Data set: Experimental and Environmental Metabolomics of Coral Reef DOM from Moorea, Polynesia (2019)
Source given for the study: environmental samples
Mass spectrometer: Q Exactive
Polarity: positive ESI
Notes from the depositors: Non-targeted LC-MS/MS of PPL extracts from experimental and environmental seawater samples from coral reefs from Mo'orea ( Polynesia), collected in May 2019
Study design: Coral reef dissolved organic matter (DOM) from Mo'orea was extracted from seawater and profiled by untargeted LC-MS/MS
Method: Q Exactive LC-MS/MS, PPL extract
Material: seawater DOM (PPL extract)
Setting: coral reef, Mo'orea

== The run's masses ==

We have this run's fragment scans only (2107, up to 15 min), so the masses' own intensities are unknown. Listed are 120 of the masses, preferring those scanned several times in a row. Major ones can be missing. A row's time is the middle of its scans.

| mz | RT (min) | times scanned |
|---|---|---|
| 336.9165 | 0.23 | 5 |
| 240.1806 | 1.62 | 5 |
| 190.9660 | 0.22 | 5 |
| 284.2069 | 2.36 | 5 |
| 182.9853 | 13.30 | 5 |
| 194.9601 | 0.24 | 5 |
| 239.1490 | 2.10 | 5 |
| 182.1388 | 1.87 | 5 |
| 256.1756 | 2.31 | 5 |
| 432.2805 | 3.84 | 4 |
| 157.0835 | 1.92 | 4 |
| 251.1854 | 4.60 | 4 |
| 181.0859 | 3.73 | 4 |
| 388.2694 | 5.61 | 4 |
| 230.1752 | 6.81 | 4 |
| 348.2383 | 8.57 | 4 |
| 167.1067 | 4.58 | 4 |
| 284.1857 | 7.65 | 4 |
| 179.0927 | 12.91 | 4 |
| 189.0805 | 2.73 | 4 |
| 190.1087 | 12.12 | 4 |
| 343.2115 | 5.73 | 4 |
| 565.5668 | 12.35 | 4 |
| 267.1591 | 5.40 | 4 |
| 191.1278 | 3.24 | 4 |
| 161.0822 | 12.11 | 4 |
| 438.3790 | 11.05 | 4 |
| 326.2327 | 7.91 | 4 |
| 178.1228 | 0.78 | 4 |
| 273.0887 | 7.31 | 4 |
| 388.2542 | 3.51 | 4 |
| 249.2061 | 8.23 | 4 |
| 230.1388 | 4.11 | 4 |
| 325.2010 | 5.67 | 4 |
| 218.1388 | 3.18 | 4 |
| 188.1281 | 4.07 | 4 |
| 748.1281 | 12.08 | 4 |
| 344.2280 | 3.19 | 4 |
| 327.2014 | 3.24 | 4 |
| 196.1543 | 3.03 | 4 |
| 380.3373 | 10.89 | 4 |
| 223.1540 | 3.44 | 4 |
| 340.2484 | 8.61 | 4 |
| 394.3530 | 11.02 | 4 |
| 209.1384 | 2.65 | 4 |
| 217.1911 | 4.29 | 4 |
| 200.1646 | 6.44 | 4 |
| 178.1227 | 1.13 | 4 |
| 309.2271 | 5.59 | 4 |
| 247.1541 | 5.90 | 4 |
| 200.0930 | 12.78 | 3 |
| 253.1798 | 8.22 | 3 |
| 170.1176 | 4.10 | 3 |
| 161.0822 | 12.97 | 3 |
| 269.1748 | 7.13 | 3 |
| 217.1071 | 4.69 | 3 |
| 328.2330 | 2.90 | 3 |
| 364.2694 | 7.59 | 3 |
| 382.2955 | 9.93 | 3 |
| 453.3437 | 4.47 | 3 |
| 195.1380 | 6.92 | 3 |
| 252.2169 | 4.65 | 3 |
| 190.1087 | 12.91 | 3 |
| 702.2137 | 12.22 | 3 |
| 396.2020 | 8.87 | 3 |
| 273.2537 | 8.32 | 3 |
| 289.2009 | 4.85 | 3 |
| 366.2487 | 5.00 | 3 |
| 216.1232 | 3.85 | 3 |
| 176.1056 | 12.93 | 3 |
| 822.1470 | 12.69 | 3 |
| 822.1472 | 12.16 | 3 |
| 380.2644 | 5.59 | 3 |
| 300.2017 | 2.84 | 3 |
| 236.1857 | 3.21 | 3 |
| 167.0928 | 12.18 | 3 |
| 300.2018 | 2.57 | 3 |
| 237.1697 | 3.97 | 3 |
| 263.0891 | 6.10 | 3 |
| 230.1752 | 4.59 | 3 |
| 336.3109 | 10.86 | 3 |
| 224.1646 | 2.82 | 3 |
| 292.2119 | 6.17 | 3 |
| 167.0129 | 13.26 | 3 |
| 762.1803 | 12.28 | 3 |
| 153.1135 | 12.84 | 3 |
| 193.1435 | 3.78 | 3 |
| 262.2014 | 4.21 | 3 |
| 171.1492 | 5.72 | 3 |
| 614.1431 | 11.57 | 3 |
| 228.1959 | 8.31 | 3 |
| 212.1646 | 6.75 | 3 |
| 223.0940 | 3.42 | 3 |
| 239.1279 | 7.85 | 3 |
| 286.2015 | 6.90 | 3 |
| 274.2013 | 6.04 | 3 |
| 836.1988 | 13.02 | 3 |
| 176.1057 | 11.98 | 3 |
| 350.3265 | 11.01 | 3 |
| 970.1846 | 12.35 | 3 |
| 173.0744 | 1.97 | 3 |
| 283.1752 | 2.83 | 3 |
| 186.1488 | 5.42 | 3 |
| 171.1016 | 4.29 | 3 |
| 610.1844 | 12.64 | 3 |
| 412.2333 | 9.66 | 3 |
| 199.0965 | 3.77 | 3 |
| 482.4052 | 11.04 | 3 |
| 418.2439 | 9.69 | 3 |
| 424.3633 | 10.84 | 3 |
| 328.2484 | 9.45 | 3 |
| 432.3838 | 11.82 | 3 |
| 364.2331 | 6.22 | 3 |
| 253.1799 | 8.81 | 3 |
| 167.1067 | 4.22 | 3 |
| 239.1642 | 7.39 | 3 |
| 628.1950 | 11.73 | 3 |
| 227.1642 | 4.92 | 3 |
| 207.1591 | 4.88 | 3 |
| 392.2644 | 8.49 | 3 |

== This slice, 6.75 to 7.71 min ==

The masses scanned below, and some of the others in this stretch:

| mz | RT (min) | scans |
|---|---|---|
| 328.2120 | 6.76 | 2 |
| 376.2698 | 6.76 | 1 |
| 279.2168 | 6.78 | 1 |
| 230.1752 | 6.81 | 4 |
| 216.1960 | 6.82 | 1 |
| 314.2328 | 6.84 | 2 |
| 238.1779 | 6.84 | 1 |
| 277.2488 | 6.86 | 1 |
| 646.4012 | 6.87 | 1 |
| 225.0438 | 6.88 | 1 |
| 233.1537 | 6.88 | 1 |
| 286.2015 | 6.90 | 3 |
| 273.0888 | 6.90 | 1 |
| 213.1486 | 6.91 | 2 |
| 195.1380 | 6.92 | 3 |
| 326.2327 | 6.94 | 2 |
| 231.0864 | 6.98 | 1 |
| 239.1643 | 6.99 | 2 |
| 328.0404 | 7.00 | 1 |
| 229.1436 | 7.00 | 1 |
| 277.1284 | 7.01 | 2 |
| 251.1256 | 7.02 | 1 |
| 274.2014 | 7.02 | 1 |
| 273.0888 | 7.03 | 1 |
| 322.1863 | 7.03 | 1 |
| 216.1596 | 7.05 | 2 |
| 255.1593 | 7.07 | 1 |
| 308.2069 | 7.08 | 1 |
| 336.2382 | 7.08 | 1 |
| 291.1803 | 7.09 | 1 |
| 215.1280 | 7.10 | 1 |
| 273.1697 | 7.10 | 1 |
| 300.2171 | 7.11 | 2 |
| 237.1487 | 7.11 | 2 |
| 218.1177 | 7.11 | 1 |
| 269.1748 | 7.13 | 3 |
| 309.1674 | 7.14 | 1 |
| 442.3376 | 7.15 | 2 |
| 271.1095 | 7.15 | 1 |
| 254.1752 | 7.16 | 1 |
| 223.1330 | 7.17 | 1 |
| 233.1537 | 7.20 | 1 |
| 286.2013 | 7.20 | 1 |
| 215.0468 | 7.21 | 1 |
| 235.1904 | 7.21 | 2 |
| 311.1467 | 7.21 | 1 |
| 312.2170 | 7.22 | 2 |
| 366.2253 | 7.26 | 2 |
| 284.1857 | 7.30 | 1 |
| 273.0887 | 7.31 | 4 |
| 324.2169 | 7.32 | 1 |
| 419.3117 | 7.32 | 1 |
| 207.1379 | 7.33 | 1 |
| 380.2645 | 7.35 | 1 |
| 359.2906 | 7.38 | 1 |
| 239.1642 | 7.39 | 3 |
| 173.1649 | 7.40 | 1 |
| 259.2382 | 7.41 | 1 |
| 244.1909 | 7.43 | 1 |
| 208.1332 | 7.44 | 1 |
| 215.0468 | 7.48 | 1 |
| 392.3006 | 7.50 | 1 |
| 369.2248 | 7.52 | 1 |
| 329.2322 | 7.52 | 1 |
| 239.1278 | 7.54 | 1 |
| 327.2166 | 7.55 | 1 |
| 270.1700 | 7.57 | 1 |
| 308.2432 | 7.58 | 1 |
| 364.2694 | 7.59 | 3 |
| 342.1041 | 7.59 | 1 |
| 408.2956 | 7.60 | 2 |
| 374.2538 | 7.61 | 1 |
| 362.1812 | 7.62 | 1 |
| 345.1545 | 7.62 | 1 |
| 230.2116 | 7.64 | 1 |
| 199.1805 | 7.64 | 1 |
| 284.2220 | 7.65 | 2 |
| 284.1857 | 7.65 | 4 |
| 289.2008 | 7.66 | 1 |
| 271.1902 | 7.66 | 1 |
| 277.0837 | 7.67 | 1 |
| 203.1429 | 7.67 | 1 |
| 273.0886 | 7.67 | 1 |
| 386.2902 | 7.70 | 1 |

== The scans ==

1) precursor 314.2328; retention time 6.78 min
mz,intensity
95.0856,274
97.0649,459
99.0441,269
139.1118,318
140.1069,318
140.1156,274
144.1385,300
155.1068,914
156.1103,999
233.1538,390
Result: Ion formula C17H32NO4+; adduct and structure open. This scan alone may not settle the call. (p = 0.95).
Peak formulas, by exact mass:
- 95.0856 C7H11+
- 97.0649 C6H9O+
- 99.0441 C5H7O2+
- 139.1118 C9H15O+
- 140.1069 C8H14NO+
- 144.1385 C8H18NO+
- 155.1068 C9H15O2+
- 233.1538 C15H21O2+

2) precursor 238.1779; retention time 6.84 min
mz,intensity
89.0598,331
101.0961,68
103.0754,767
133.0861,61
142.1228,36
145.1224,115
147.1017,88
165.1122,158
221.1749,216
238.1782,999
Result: Ion C12H25NNaO2+, likely [M+Na]+ of C12H25NO2; structure open. This ion alone may not settle the call. (p = 0.83).
Peak formulas, by exact mass:
- 101.0961 C6H13O+
- 103.0754 C5H11O2+
- 142.1228 C8H16NO+ loss of C4H9NaO
- 145.1224 C8H17O2+ loss of C4H8NNa
- 238.1782 precursor

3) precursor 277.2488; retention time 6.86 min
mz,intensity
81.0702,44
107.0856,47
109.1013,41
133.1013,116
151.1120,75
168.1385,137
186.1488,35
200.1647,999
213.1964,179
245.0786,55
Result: Tentative formulas, best first: C14H33N2O3+ 0.35. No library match.

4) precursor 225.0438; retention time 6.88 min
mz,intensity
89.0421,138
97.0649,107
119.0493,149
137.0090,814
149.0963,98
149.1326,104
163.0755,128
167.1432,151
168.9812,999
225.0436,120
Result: Neutral losses: C4H8 to 168.9812. Small ions: 97.0649 C6H9O+. Tentative formulas, best first: C8H9N4O2S+ 0.10. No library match.

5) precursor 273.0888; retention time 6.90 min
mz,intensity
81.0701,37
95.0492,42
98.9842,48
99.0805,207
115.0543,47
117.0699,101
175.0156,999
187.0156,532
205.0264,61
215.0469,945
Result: Tentative composition C12H18O5P+. (p = 0.78).
Peak formulas, by exact mass:
- 95.0492 C6H7O+
- 98.9842 H4O4P+
- 99.0805 C6H11O+
- 115.0543 C9H7+
- 117.0699 C9H9+
- 175.0156 C6H8O4P+ loss of C6H10O
- 187.0156 C7H8O4P+ loss of C5H10O
- 205.0264 C7H10O5P+ loss of C5H8
- 215.0469 C9H12O4P+ loss of C3H6O

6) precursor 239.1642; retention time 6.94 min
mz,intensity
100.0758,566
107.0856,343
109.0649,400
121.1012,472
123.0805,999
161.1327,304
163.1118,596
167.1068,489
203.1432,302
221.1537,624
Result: Ion C14H23O3+, likely [M+H]+ of C14H22O3; structure open. (p = 0.72).
Peak formulas, by exact mass:
- 107.0856 C8H11+
- 109.0649 C7H9O+
- 123.0805 C8H11O+
- 161.1327 C12H17+ loss of C2H6O3
- 163.1118 C11H15O+ loss of C3H8O2
- 167.1068 C10H15O2+ loss of C4H8O
- 203.1432 C14H19O+ loss of 2 H2O
- 221.1537 C14H21O2+ loss of H2O

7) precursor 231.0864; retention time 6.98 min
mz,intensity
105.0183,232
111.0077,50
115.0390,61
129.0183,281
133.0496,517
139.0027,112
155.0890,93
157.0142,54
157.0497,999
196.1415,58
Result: Ion C10H15O6+, likely [M+H]+ of C10H14O6; structure open. (p = 0.76).
Candidates, with the chance of each:
- 5-ethoxy-3-ethoxycarbonyl-3-hydroxy-5-oxopentanoic acid, CCOC(=O)CC(O)(CC(=O)O)C(=O)OCC as [M+H-H2O]+, p=0.07
- CCOC(=O)CC(=O)CC(=O)C(=O)OCC as [M+H]+ (in silico), p=0.06
- CCOC(=O)CC(O)(CC(=O)OCC)C(=O)O as [M+H-H2O]+, p=0.05
- other, p=0.82
Peak formulas, by exact mass:
- 105.0183 C3H5O4+
- 111.0077 C5H3O3+
- 115.0390 C5H7O3+
- 129.0183 C5H5O4+
- 133.0496 C5H9O4+ loss of C5H6O2
- 157.0142 C6H5O5+ loss of C4H10O
- 157.0497 C7H9O4+ loss of C3H6O2

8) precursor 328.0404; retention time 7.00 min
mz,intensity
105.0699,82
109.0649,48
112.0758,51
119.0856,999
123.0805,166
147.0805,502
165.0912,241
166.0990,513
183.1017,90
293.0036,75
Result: Small ions: 123.0805 C8H11O+, 119.0856 C9H11+, 112.0758 C6H10NO+, 105.0699 C8H9+. Tentative formulas, best first: C14H15ClNO4S+ 0.39. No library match.

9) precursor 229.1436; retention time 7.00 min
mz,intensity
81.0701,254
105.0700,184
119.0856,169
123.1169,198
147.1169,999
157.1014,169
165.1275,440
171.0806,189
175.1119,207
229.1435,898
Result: C12H20O4, [M+H]+: FA 12:2;O2 or an isomer (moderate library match). (fatty acid).
Peak formulas, by exact mass:
- 81.0701 C6H9+
- 105.0700 C8H9+
- 119.0856 C9H11+
- 123.1169 C9H15+
- 147.1169 C11H15+
- 157.1014 C12H13+
- 165.1275 C11H17O+ loss of CH2O2 + H2O
- 175.1119 C12H15O+ loss of 3 H2O
- 229.1435 precursor

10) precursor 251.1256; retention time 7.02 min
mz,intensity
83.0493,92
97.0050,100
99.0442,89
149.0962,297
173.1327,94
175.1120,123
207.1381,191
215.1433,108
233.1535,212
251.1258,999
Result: Appears at about the same time as scan 9, and together they fit one molecule, C12H20O4, as [M+H]+ there and [M+Na]+ here. The ion is then C12H20NaO4+.
Peak formulas, by exact mass:
- 83.0493 C5H7O+
- 99.0442 C5H7O2+
- 149.0962 C10H13O+
- 175.1120 C12H15O+
- 251.1258 precursor

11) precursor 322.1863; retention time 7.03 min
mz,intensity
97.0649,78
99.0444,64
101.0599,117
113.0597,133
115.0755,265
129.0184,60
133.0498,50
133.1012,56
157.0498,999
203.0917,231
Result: Tentative composition C14H28NO7+. (p = 0.81).
Peak formulas, by exact mass:
- 97.0649 C6H9O+
- 99.0444 C5H7O2+
- 101.0599 C5H9O2+
- 113.0597 C6H9O2+
- 115.0755 C6H11O2+
- 129.0184 C5H5O4+
- 133.0498 C5H9O4+
- 133.1012 C10H13+
- 157.0498 C7H9O4+
- 203.0917 C9H15O5+

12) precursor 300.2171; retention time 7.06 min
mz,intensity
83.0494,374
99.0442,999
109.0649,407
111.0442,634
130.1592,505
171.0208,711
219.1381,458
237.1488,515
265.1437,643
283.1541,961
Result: Tentative composition C16H30NO4+. This scan alone may not settle the call. (p = 0.70).
Peak formulas, by exact mass:
- 83.0494 C5H7O+
- 99.0442 C5H7O2+
- 109.0649 C7H9O+
- 111.0442 C6H7O2+
- 219.1381 C14H19O2+
- 237.1488 C14H21O3+

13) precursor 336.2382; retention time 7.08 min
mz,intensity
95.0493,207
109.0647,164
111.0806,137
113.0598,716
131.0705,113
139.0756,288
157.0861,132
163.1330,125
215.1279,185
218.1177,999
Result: Tentative composition C16H34NO6+. (p = 0.52).
Peak formulas, by exact mass:
- 95.0493 C6H7O+
- 109.0647 C7H9O+
- 111.0806 C7H11O+
- 113.0598 C6H9O2+
- 131.0705 C6H11O3+
- 139.0756 C8H11O2+
- 157.0861 C8H13O3+
- 163.1330 C8H19O3+

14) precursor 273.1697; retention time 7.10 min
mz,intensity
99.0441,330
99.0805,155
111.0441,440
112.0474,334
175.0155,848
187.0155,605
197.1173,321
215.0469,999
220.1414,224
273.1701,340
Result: Tentative composition C14H25O5+. This ion alone may not settle the call. Some main peaks are unassigned, so the spectrum may be mixed.

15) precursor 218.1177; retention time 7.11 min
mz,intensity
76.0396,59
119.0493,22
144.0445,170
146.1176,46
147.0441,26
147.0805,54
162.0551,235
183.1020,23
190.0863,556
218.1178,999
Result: Ion C13H16NO2+, likely [M+H]+ of C13H15NO2; structure open. (p = 0.88).
Candidates for C13H15NO2 [M+H]+, with the chance of each:
- 2,4-diethoxyquinoline, CCOc1cc(OCC)c2ccccc2n1, p=0.22
- other, p=0.78
Peak formulas, by exact mass:
- 76.0396 C2H6NO2+
- 144.0445 C9H6NO+ loss of C4H10O
- 147.0441 C9H7O2+ loss of C4H9N
- 147.0805 C10H11O+ loss of C3H5NO
- 162.0551 C9H8NO2+ loss of C4H8
- 190.0863 C11H12NO2+ loss of C2H4
- 218.1178 precursor

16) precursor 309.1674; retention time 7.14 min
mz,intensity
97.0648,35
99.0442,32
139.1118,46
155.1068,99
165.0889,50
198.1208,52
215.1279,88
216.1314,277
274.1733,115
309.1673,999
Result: Tentative composition C15H26NaO5+. The call may need more than this one scan.

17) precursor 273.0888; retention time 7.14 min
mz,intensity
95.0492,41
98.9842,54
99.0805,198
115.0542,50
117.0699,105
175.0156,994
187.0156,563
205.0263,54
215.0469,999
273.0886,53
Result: Tentative composition C12H18O5P+. (p = 0.78).
Peak formulas, by exact mass:
- 95.0492 C6H7O+
- 98.9842 H4O4P+
- 99.0805 C6H11O+
- 115.0542 C9H7+
- 117.0699 C9H9+
- 175.0156 C6H8O4P+ loss of C6H10O
- 187.0156 C7H8O4P+ loss of C5H10O
- 205.0263 C7H10O5P+ loss of C5H8
- 215.0469 C9H12O4P+ loss of C3H6O
- 273.0886 precursor

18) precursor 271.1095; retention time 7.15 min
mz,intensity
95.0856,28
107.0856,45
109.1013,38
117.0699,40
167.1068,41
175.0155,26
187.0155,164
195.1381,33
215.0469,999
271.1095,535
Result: Ion C13H20O4P+, likely [M+H]+ of C13H19O4P; structure open. (p = 0.85).
Peak formulas, by exact mass:
- 107.0856 C8H11+
- 187.0155 C7H8O4P+ loss of C6H12
- 215.0469 C9H12O4P+ loss of C4H8
- 271.1095 precursor

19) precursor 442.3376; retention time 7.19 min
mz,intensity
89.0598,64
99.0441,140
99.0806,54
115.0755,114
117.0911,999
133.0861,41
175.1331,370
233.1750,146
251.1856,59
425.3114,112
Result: [M+NH4]+ of C21H44O8, probably PPG (7), CC(O)COC(C)COC(C)COC(C)COC(C)COC(C)COC(C)CO. (p = 0.75). Likely class: Organooxygen compounds.
Candidates for C21H44O8 [M+NH4]+, with the chance of each:
- PPG (7), CC(O)COC(C)COC(C)COC(C)COC(C)COC(C)COC(C)CO, p=0.75
- CC(O)COCC(C)OCC(C)OCC(C)OCC(C)OCC(C)OCC(C)O, p=0.04
- other, p=0.21
Peak formulas, by exact mass:
- 89.0598 C4H9O2+
- 99.0441 C5H7O2+
- 99.0806 C6H11O+
- 115.0755 C6H11O2+
- 117.0911 C6H13O2+
- 133.0861 C6H13O3+
- 175.1331 C9H19O3+
- 233.1750 C12H25O4+
- 251.1856 C12H27O5+
- 425.3114 C21H45O8+ loss of NH3

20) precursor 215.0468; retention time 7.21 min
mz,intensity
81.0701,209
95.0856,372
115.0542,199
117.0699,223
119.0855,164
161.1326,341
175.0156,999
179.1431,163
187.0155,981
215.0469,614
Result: Ion C9H12O4P+, likely [M+H]+ of C9H11O4P; structure open. (p = 0.87).
Peak formulas, by exact mass:
- 81.0701 C6H9+
- 95.0856 C7H11+
- 115.0542 C9H7+
- 117.0699 C9H9+ loss of H3PO4
- 119.0855 C9H11+ loss of HO4P
- 175.0156 C6H8O4P+ loss of C3H4
- 187.0155 C7H8O4P+ loss of C2H4
- 215.0469 precursor

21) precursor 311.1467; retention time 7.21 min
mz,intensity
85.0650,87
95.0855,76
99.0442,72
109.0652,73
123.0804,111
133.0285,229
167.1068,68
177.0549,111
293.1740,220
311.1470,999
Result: Tentative composition C14H24NaO6+. The call may need more than this one scan. (p = 0.77).
Peak formulas, by exact mass:
- 85.0650 C5H9O+
- 95.0855 C7H11+
- 99.0442 C5H7O2+
- 109.0652 C7H9O+
- 123.0804 C8H11O+
- 133.0285 C8H5O2+
- 167.1068 C10H15O2+
- 311.1470 precursor

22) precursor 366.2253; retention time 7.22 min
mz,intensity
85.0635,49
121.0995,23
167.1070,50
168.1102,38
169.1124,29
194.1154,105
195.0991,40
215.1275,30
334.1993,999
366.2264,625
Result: Tentative composition C18H33NNaO5+. (p = 0.69).
Peak formulas, by exact mass:
- 167.1070 C10H15O2+
- 194.1154 C9H17NNaO2+
- 334.1993 C17H29NNaO4+ loss of CH4O
- 366.2264 precursor

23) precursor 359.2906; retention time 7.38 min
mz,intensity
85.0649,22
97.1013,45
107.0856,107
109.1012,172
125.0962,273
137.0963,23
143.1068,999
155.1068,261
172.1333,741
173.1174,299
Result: Formula C19H38N2O4 ([M+H]+), rings plus double bonds: 2. No structure assigned.
Peak formulas, by exact mass:
- 97.1013 C7H13+
- 107.0856 C8H11+
- 109.1012 C8H13+
- 125.0962 C8H13O+
- 143.1068 C8H15O2+
- 155.1068 C9H15O2+
- 172.1333 C9H18NO2+
- 173.1174 C9H17O3+

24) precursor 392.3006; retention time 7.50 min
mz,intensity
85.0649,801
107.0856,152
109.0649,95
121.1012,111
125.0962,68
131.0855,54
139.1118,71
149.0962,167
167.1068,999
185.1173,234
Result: Ion C20H42NO6+, likely [M+NH4]+ of C20H38O6; structure open. (p = 0.90).
Peak formulas, by exact mass:
- 85.0649 C5H9O+
- 107.0856 C8H11+
- 109.0649 C7H9O+
- 125.0962 C8H13O+
- 131.0855 C10H11+
- 139.1118 C9H15O+
- 149.0962 C10H13O+
- 167.1068 C10H15O2+
- 185.1173 C10H17O3+

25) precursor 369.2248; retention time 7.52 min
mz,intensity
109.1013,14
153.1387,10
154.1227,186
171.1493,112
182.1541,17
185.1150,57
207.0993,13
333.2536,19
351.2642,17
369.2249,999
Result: Ion formula C18H34NaO6+; adduct and structure open. This ion alone may not settle the call.

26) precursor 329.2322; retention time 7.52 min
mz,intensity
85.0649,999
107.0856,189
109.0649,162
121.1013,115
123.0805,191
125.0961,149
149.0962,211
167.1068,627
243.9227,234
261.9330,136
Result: Ion formula C18H33O5+; adduct and structure open. (p = 0.99).
Peak formulas, by exact mass:
- 85.0649 C5H9O+
- 107.0856 C8H11+
- 109.0649 C7H9O+
- 123.0805 C8H11O+
- 125.0961 C8H13O+
- 149.0962 C10H13O+
- 167.1068 C10H15O2+

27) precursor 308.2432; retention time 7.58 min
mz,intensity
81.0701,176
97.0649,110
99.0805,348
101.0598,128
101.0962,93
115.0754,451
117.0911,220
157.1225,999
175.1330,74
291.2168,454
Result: Ion C15H34NO5+, likely [M+NH4]+ of C15H30O5; structure open. (p = 0.91).
Peak formulas, by exact mass:
- 81.0701 C6H9+
- 97.0649 C6H9O+
- 99.0805 C6H11O+
- 101.0598 C5H9O2+
- 101.0962 C6H13O+
- 115.0754 C6H11O2+
- 117.0911 C6H13O2+
- 157.1225 C9H17O2+
- 175.1330 C9H19O3+
- 291.2168 C15H31O5+ loss of NH3

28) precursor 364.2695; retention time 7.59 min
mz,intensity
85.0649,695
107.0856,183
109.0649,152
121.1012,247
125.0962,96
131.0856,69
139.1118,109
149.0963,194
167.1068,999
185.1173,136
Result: Ion C18H38NO6+, likely [M+NH4]+ of C18H34O6; structure open. (p = 0.99).
Peak formulas, by exact mass:
- 85.0649 C5H9O+
- 107.0856 C8H11+
- 109.0649 C7H9O+
- 125.0962 C8H13O+
- 131.0856 C10H11+
- 139.1118 C9H15O+
- 149.0963 C10H13O+
- 167.1068 C10H15O2+
- 185.1173 C10H17O3+

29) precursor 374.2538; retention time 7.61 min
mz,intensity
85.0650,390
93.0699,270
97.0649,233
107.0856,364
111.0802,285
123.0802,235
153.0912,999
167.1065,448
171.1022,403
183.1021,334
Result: Ion C19H36NO6+, likely [M+NH4]+ of C19H32O6; structure open. (p = 0.94).
Peak formulas, by exact mass:
- 85.0650 C5H9O+
- 93.0699 C7H9+
- 97.0649 C6H9O+
- 107.0856 C8H11+
- 111.0802 C7H11O+
- 123.0802 C8H11O+
- 153.0912 C9H13O2+
- 167.1065 C10H15O2+
- 171.1022 C9H15O3+
- 183.1021 C10H15O3+

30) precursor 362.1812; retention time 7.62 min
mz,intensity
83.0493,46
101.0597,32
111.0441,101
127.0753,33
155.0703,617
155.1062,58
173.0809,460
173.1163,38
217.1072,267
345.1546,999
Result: Ion C16H28NO8+, likely [M+NH4]+ of C16H24O8; structure open. (p = 0.99). Likely class: Carboxylic acids and derivatives.
Candidates for C16H24O8 [M+NH4]+, with the chance of each:
- 1,4,11,14-tetraoxacycloicosane-5,10,15,20-tetrone, O=C1CCCCC(=O)OCCOC(=O)CCCCC(=O)OCCO1, p=0.44
- 1,6,11,16-tetraoxacycloicosane-2,5,12,15-tetrone, O=C1CCC(=O)OCCCCOC(=O)CCC(=O)OCCCCO1, p=0.03
- other, p=0.53
Peak formulas, by exact mass:
- 83.0493 C5H7O+
- 111.0441 C6H7O2+
- 155.0703 C8H11O3+
- 155.1062 C9H15O2+
- 173.0809 C8H13O4+
- 217.1072 C10H17O5+
- 345.1546 C16H25O8+ loss of NH3

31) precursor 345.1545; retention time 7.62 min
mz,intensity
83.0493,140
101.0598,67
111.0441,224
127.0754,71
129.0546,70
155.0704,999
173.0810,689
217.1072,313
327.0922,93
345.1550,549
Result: Appears at about the same time as scan 30, and together they fit one molecule, C16H24O8, as [M+NH4]+ there and [M+H]+ here. So this ion is probably C16H25O8+.
Peak formulas, by exact mass:
- 83.0493 C5H7O+
- 101.0598 C5H9O2+
- 111.0441 C6H7O2+
- 127.0754 C7H11O2+
- 129.0546 C6H9O3+
- 155.0704 C8H11O3+
- 173.0810 C8H13O4+
- 217.1072 C10H17O5+
- 345.1550 precursor

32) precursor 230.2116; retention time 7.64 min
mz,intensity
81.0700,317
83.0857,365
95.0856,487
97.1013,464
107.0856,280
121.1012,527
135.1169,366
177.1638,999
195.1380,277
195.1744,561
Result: Ion formula C13H28NO2+; adduct and structure open. (p = 0.99). Likely class: Fatty Acyls.
Peak formulas, by exact mass:
- 81.0700 C6H9+
- 83.0857 C6H11+
- 95.0856 C7H11+
- 97.1013 C7H13+
- 107.0856 C8H11+
- 135.1169 C10H15+
- 177.1638 C13H21+ loss of 2 H2O + NH3
- 195.1744 C13H23O+ loss of H2O + NH3

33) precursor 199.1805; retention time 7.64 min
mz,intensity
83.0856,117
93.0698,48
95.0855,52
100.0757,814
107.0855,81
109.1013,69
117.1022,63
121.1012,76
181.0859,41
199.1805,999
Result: Ion C11H23N2O+, likely [M+H]+ of C11H22N2O; structure open. (p = 0.96).
Peak formulas, by exact mass:
- 83.0856 C6H11+
- 93.0698 C7H9+
- 95.0855 C7H11+
- 100.0757 C5H10NO+ loss of C6H13N
- 107.0855 C8H11+
- 109.1013 C8H13+ loss of C3H10N2O
- 117.1022 C5H13N2O+ loss of C6H10
- 199.1805 precursor

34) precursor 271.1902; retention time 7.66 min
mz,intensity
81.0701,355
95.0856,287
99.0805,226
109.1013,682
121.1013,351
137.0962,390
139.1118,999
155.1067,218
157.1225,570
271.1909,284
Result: Ion formula C15H27O4+; adduct and structure open. (p = 1.00).
Peak formulas, by exact mass:
- 81.0701 C6H9+
- 95.0856 C7H11+
- 99.0805 C6H11O+
- 109.1013 C8H13+
- 137.0962 C9H13O+
- 139.1118 C9H15O+
- 155.1067 C9H15O2+
- 157.1225 C9H17O2+
- 271.1909 precursor

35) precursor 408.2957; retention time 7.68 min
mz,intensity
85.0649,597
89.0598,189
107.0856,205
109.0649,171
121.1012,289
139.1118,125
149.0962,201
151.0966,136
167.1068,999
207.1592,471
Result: Ion C20H42NO7+, likely [M+NH4]+ of C20H38O7; structure open. (p = 0.99).
Peak formulas, by exact mass:
- 85.0649 C5H9O+
- 89.0598 C4H9O2+
- 107.0856 C8H11+
- 109.0649 C7H9O+
- 139.1118 C9H15O+
- 149.0962 C10H13O+
- 151.0966 C6H15O4+
- 167.1068 C10H15O2+
- 207.1592 C10H23O4+

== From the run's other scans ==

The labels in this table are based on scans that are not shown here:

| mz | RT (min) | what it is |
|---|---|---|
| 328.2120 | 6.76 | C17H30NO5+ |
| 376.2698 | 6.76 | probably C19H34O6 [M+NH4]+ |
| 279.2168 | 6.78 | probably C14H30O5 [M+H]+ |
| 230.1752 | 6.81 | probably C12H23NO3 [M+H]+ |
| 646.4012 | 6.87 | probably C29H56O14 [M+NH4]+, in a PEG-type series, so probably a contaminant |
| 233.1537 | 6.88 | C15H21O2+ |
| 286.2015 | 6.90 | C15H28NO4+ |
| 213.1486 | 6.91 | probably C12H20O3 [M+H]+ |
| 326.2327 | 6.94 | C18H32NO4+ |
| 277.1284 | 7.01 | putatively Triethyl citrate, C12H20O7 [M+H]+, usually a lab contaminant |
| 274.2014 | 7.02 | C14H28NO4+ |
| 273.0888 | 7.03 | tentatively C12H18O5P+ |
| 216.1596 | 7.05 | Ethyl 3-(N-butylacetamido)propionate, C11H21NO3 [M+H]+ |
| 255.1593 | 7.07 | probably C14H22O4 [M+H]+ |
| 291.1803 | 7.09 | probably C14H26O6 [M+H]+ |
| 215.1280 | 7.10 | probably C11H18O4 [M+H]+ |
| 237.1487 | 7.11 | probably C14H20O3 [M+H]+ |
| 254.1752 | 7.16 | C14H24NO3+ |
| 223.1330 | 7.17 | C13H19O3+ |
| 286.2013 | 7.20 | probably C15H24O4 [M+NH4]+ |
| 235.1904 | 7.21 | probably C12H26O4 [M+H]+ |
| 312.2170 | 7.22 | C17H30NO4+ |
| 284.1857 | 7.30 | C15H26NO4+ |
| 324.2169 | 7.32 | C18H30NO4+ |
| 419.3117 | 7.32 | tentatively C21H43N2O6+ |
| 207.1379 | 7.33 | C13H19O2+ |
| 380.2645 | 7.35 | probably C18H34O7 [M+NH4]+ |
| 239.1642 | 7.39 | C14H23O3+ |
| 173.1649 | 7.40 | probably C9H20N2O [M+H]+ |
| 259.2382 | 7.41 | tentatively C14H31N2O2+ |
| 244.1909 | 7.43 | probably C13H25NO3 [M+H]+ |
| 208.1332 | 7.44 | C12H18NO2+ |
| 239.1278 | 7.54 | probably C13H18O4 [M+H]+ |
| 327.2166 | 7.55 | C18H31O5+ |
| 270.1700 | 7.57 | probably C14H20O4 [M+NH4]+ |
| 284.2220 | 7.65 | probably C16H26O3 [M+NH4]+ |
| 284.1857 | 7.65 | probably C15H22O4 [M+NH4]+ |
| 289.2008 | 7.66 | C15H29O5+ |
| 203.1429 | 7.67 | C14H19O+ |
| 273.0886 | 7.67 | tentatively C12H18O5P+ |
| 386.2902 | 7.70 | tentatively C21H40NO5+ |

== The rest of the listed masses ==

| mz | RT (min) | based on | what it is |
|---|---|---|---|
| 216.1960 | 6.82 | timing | probably [M+H]+ of the molecule that gives 238.1779 (C12H25NO2) |
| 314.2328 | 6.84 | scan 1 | probably C17H32NO4+ |
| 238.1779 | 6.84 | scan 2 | probably C12H25NO2 [M+Na]+ |
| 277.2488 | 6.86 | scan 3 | unlabelled |
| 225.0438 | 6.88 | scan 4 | unlabelled |
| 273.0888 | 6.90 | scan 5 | tentatively C12H18O5P+ |
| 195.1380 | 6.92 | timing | probably [M+H-H2O]+ of the molecule that gives 213.1486 (C12H20O3) |
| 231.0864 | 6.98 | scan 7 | probably C10H14O6 [M+H]+ |
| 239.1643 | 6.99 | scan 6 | probably C14H22O3 [M+H]+ |
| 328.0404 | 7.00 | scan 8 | unlabelled |
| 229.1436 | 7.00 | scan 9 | tentatively FA 12:2;O2 or an isomer, C12H20O4 [M+H]+ |
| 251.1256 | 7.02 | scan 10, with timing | probably [M+Na]+ of the molecule that gives 229.1436 (tentatively FA 12:2;O2 or an isomer) |
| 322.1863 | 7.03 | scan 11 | tentatively C14H28NO7+ |
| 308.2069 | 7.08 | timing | probably [M+NH4]+ of the molecule that gives 291.1803 (C14H26O6) |
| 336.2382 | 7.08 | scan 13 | tentatively C16H34NO6+ |
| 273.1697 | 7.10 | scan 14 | tentatively C14H25O5+ (the spectrum may be mixed) |
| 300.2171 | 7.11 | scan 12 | tentatively C16H30NO4+ |
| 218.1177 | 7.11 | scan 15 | probably C13H15NO2 [M+H]+ |
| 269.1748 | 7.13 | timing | probably [M+H]+ of the molecule that gives 286.2013 (C15H24O4) |
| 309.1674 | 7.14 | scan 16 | tentatively C15H26NaO5+ |
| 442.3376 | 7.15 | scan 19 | likely PPG (7), C21H44O8 [M+NH4]+, usually a lab contaminant |
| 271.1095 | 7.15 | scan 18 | probably C13H19O4P [M+H]+ |
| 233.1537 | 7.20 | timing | probably [M+H-2H2O]+ of the molecule that gives 286.2013 (C15H24O4) |
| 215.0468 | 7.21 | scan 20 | probably C9H11O4P [M+H]+ |
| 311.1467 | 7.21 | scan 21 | tentatively C14H24NaO6+ |
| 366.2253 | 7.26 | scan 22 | tentatively C18H33NNaO5+ |
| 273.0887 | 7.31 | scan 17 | tentatively C12H18O5P+ |
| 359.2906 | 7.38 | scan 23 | probably C19H38N2O4 [M+H]+ |
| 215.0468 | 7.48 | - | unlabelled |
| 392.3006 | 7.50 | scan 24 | probably C20H38O6 [M+NH4]+ |
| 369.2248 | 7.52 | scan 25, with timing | probably [M+Na]+ of the molecule that gives 364.2694 (C18H34O6) |
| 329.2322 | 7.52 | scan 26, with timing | probably [M+H-H2O]+ of the molecule that gives 364.2694 (C18H34O6) |
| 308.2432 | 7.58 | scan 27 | probably C15H30O5 [M+NH4]+ |
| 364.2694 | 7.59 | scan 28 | probably C18H34O6 [M+NH4]+ |
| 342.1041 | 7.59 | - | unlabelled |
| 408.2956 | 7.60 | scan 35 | probably C20H38O7 [M+NH4]+ |
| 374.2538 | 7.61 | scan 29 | probably C19H32O6 [M+NH4]+ |
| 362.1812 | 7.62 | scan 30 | probably C16H24O8 [M+NH4]+ |
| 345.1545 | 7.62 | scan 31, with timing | probably [M+H]+ of the molecule that gives 362.1812 (C16H24O8) |
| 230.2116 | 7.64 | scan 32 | C13H28NO2+ |
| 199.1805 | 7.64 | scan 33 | probably C11H22N2O [M+H]+ |
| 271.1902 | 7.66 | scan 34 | C15H27O4+ |
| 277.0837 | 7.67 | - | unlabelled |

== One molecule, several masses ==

- At 6.84 min, 2 masses probably come from one molecule, C12H25NO2: 238.1779 [M+Na]+ and 216.1960 [M+H]+.
- At 6.91 min, 2 masses probably come from one molecule, C12H20O3: 213.1486 [M+H]+ and 195.1380 [M+H-H2O]+.
- At 7.00 min, 2 masses probably come from one molecule, tentatively FA 12:2;O2 or an isomer (C12H20O4): 229.1436 [M+H]+ and 251.1256 [M+Na]+.
- At 7.09 min, 2 masses probably come from one molecule, C14H26O6: 291.1803 [M+H]+ and 308.2069 [M+NH4]+.
- At 7.20 min, 3 masses probably come from one molecule, C15H24O4: 286.2013 [M+NH4]+, 269.1748 [M+H]+ and 233.1537 [M+H-2H2O]+.
- At 7.59 min, 3 masses probably come from one molecule, C18H34O6: 364.2694 [M+NH4]+, 369.2248 [M+Na]+ and 329.2322 [M+H-H2O]+.
- At 7.62 min, 2 masses probably come from one molecule, C16H24O8: 362.1812 [M+NH4]+ and 345.1545 [M+H]+.